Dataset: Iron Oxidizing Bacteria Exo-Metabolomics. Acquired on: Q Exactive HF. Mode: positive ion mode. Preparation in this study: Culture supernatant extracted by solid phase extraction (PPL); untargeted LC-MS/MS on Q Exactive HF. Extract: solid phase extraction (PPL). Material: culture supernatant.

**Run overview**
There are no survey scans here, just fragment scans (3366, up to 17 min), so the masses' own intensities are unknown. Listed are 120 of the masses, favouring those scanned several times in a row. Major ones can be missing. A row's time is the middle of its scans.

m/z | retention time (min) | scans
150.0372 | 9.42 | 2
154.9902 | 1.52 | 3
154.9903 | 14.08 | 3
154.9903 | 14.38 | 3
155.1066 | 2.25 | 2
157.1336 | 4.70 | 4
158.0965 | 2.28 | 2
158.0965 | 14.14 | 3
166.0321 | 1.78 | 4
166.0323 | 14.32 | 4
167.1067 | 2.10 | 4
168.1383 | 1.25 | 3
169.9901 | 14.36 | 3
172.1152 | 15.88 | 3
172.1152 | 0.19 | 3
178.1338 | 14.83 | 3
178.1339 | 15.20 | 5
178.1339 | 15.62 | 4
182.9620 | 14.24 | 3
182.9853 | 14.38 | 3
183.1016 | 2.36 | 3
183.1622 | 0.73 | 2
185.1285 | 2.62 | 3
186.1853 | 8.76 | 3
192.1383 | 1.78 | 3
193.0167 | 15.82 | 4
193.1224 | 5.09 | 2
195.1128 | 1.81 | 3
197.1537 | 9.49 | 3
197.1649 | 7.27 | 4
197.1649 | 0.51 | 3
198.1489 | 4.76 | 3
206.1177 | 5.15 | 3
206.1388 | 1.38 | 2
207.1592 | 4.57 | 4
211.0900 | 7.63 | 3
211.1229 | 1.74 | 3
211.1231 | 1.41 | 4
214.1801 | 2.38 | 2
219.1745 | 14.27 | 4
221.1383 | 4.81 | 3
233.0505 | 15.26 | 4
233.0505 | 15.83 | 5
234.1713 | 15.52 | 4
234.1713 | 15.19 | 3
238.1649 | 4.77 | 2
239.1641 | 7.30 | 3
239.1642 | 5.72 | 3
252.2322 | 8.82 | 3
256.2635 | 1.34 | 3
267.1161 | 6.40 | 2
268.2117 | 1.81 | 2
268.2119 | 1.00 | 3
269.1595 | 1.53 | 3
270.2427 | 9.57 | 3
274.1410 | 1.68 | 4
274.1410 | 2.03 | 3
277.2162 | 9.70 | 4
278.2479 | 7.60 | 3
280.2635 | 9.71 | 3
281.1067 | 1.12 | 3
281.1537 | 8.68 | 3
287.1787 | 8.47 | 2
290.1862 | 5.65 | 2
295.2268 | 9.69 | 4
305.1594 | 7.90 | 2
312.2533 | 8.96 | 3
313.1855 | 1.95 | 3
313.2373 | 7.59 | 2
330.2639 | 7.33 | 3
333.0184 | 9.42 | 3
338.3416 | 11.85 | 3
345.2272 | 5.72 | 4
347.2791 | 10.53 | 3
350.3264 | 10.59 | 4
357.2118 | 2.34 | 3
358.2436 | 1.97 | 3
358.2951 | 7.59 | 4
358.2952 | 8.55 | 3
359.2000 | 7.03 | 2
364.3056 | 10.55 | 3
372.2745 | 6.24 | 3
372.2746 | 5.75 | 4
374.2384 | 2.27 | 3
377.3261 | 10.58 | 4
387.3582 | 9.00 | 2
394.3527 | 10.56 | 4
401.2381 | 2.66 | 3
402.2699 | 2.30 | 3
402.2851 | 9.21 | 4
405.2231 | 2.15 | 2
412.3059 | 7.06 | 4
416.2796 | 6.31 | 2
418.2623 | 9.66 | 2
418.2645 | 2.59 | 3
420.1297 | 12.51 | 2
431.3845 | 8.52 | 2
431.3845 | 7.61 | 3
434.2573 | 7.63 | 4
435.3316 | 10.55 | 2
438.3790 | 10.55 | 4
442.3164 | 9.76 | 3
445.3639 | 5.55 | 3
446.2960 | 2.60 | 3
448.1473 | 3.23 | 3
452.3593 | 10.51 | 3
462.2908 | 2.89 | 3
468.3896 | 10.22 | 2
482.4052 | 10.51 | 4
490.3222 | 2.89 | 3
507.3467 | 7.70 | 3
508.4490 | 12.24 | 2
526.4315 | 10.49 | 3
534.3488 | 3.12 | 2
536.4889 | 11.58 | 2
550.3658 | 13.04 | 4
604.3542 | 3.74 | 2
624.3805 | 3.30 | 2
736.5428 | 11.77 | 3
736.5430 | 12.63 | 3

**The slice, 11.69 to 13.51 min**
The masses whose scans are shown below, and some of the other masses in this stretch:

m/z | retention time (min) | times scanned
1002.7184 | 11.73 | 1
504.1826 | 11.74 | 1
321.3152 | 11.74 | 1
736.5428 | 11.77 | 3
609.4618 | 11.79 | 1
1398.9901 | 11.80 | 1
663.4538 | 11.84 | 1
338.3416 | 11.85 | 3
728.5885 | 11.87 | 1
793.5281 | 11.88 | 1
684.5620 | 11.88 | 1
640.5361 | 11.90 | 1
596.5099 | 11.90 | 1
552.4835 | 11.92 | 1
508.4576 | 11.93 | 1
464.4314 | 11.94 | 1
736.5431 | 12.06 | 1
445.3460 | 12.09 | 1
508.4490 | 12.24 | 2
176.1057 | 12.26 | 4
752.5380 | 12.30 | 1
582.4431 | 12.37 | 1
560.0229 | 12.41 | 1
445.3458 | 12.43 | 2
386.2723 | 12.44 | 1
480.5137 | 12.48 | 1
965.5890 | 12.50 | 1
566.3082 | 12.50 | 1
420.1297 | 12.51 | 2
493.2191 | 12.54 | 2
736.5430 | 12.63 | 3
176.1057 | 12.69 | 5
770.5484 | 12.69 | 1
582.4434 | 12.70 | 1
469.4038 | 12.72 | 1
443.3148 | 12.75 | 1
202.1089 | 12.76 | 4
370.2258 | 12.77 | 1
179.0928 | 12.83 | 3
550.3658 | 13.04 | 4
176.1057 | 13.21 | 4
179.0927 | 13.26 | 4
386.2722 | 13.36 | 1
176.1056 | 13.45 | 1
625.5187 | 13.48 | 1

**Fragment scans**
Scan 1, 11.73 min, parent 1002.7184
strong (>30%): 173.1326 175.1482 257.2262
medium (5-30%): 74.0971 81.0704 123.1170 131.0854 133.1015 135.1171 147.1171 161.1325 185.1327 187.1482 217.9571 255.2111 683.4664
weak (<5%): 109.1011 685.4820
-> Ion formula probably C65H96NO7+. Estimated probability 0.56.

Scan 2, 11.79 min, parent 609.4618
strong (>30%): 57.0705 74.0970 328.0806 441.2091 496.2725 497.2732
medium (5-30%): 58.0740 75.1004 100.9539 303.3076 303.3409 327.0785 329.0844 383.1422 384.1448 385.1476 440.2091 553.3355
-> Fragments with one fitting formula: 74.0970 C4H12N+, 57.0705 C4H9+. No formula scored well. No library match.

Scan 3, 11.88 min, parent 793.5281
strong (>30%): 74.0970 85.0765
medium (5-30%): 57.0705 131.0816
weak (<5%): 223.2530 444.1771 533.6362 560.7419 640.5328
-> Fragments with one fitting formula: 131.0816 C5H11N2O2+, 85.0765 C4H9N2+, 74.0970 C4H12N+. No formula scored well. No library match.

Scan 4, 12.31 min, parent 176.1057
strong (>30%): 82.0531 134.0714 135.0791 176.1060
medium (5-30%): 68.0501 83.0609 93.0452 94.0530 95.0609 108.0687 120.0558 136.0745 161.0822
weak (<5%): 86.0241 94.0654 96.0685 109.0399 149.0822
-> Fragments with one fitting formula: 161.0822 C8H9N4+, 134.0714 C7H8N3+, 120.0558 C6H6N3+, 68.0501 C4H6N+. No formula scored well. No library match.

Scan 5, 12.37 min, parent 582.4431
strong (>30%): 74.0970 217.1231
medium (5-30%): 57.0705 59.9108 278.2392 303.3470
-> Fragments with one fitting formula: 74.0970 C4H12N+, 57.0705 C4H9+. Candidate ion formulas, none certain: C37H61NO2P+, score 0.10. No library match.

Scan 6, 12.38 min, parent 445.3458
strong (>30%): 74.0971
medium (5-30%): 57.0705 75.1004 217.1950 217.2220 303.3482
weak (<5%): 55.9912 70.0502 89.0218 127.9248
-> Fragments with one fitting formula: 74.0971 C4H12N+. Candidate ion formulas, none certain: C24H49N2O3S+, score 0.18. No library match.

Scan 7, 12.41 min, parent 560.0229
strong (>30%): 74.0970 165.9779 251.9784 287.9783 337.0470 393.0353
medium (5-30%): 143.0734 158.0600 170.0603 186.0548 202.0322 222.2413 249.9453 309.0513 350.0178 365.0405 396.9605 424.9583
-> Fragments with one fitting formula: 158.0600 C10H8NO+, 74.0970 C4H12N+. No formula scored well. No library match.

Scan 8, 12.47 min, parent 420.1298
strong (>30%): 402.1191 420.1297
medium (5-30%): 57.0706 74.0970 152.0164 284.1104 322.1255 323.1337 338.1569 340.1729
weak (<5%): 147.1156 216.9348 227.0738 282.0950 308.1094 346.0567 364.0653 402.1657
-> Mass differences fit H2O to 402.1191. C21H26NO4S2+; most likely C21H25NO4S2 as [M+H]+. No structure assigned. Estimated probability 0.75.

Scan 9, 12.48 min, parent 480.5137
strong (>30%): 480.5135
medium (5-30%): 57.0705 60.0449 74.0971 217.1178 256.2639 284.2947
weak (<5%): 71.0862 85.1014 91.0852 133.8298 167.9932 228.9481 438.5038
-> C32H66NO+; most likely C32H65NO as [M+H]+. No structure assigned. Estimated probability 0.95.

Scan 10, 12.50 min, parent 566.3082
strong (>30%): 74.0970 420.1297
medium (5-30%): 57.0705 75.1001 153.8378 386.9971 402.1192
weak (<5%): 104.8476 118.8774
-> Fragments with one fitting formula: 74.0970 C4H12N+, 57.0705 C4H9+. No formula scored well. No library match.

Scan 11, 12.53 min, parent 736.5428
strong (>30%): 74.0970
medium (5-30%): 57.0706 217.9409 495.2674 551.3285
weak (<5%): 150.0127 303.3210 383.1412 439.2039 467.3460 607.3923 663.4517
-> Fragments with one fitting formula: 74.0970 C4H12N+. Candidate ion formulas, none certain: C46H75NO4P+, score 0.25. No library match.

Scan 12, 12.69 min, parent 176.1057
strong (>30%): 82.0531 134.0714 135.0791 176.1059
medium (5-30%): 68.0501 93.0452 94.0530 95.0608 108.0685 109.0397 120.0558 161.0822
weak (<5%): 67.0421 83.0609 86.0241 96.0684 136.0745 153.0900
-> Fragments with one fitting formula: 161.0822 C8H9N4+, 134.0714 C7H8N3+, 120.0558 C6H6N3+, 68.0501 C4H6N+. No formula scored well. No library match.

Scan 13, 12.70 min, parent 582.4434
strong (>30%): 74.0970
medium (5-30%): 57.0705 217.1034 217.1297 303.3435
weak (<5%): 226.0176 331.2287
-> Fragments with one fitting formula: 74.0970 C4H12N+, 57.0705 C4H9+. No formula scored well. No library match.

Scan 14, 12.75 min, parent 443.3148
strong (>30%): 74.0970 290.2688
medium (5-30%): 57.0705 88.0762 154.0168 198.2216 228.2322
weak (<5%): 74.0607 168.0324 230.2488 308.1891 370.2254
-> Fragments with one fitting formula: 88.0762 C4H10NO+, 74.0970 C4H12N+. No formula scored well. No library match.

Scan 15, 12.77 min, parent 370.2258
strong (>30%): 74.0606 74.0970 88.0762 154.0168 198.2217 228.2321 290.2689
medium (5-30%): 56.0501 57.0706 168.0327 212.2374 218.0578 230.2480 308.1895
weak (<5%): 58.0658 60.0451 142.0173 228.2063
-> Mass differences fit SO3 to 290.2689. Ion formula probably C16H36NO6S+. Estimated probability 0.80. Class: Organic sulfuric acids and derivatives.

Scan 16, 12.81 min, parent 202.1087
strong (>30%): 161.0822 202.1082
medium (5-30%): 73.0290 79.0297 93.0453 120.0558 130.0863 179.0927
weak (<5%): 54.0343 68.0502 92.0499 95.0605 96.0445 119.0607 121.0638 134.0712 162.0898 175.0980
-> Composition C10H12N5+; not identified further. A better scan would help confirm this. Estimated probability 0.97.

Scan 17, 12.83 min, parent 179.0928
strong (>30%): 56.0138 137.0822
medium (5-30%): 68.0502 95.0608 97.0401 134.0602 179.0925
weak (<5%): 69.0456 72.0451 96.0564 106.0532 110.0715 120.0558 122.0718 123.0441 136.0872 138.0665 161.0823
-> Mass differences fit C2H2O to 137.0822. C8H11N4O+; most likely C8H10N4O as [M+H]+. No structure assigned. Estimated probability 0.89. Class: Azoles.
Structure candidates for C8H10N4O [M+H]+, most likely first: 0.11 5-methyl-3-[(4-methylpyrazol-1-yl)methyl]-1,2,4-oxadiazole, Cc1cnn(Cc2noc(C)n2)c1; 0.05 5-methyl-3-[(5-methylpyrazol-1-yl)methyl]-1,2,4-oxadiazole, Cc1nc(Cn2nccc2C)no1; 0.04 5-methyl-3-[(3-methylpyrazol-1-yl)methyl]-1,2,4-oxadiazole, Cc1ccn(Cc2noc(C)n2)n1; 0.80 other

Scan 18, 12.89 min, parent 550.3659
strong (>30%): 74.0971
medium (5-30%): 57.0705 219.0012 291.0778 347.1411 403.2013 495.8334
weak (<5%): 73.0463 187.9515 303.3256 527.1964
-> Fragments with one fitting formula: 74.0971 C4H12N+, 57.0705 C4H9+. No formula scored well. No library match.

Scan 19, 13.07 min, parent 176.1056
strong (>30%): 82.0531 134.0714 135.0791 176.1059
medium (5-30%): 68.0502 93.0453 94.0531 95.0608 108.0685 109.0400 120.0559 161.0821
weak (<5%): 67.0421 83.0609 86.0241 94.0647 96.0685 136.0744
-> Fragments with one fitting formula: 161.0821 C8H9N4+, 134.0714 C7H8N3+, 120.0559 C6H6N3+. No formula scored well. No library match.

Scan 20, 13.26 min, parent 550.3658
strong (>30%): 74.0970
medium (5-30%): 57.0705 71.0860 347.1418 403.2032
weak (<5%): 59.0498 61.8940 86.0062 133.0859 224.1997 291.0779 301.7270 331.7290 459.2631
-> Fragments with one fitting formula: 74.0970 C4H12N+, 71.0860 C5H11+, 57.0705 C4H9+. No formula scored well. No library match.

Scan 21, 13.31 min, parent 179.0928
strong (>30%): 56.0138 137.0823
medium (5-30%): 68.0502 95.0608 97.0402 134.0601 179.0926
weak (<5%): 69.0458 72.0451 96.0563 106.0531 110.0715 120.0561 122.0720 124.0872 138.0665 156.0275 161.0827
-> Mass differences fit C2H2O to 137.0823. C8H11N4O+; most likely C8H10N4O as [M+H]+. No structure assigned. Estimated probability 0.89.
Structure candidates for C8H10N4O [M+H]+, most likely first: 0.11 5-methyl-3-[(4-methylpyrazol-1-yl)methyl]-1,2,4-oxadiazole, Cc1cnn(Cc2noc(C)n2)c1; 0.05 5-methyl-3-[(5-methylpyrazol-1-yl)methyl]-1,2,4-oxadiazole, Cc1nc(Cn2nccc2C)no1; 0.04 5-methyl-3-[(3-methylpyrazol-1-yl)methyl]-1,2,4-oxadiazole, Cc1ccn(Cc2noc(C)n2)n1; 0.80 other

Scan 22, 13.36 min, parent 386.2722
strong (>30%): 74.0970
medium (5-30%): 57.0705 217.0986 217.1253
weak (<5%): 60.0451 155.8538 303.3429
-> Fragments with one fitting formula: 74.0970 C4H12N+. Candidate ion formulas, none certain: C21H40NO3S+, score 0.47. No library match.

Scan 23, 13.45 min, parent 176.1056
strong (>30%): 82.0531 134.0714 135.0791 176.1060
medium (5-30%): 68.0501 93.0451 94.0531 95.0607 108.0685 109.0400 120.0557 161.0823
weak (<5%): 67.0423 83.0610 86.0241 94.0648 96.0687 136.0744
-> Fragments with one fitting formula: 161.0823 C8H9N4+, 134.0714 C7H8N3+, 120.0557 C6H6N3+, 68.0501 C4H6N+. No formula scored well. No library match.

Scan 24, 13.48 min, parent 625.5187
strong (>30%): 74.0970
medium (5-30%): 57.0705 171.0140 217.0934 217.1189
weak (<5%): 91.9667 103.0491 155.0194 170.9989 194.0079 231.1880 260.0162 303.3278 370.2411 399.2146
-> Fragments with one fitting formula: 74.0970 C4H12N+, 57.0705 C4H9+. No formula scored well. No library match.

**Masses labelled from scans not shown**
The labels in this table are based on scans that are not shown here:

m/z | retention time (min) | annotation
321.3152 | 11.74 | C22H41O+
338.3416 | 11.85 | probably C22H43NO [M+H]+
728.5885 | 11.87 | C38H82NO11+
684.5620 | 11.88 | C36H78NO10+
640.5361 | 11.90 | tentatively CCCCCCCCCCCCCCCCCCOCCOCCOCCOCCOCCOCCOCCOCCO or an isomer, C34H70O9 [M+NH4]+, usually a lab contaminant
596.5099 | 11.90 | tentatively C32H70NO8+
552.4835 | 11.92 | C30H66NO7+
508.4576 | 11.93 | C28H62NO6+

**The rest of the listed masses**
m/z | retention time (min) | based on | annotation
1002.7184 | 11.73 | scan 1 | tentatively C65H96NO7+
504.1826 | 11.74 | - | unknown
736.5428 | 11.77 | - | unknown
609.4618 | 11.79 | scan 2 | unknown
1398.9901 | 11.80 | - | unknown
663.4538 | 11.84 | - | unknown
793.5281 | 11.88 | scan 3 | unknown
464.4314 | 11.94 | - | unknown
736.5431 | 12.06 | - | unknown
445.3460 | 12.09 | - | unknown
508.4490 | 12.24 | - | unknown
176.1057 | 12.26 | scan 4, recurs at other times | unknown (perhaps background, or a peak's tail)
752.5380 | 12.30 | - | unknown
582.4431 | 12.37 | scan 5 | unknown
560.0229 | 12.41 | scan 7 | unknown
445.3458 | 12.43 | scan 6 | unknown
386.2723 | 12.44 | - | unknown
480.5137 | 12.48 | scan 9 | probably C32H65NO [M+H]+
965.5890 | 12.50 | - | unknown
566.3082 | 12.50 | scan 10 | unknown
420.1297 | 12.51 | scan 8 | probably C21H25NO4S2 [M+H]+
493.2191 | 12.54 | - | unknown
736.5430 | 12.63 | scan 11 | unknown
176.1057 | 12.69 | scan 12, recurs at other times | unknown (perhaps background, or a peak's tail)
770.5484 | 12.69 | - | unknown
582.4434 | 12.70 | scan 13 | unknown
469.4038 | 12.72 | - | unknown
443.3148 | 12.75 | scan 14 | unknown
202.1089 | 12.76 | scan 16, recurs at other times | probably C10H12N5+ (perhaps background, or a peak's tail)
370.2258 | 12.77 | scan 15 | tentatively C16H36NO6S+
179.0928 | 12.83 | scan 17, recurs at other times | probably C8H10N4O [M+H]+ (perhaps background, or a peak's tail)
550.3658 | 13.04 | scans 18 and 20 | unknown
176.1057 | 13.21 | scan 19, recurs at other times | unknown (perhaps background, or a peak's tail)
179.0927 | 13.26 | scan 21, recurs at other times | probably C8H10N4O [M+H]+ (perhaps background, or a peak's tail)
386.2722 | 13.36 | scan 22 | unknown
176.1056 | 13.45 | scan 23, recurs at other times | unknown (perhaps background, or a peak's tail)
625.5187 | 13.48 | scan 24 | unknown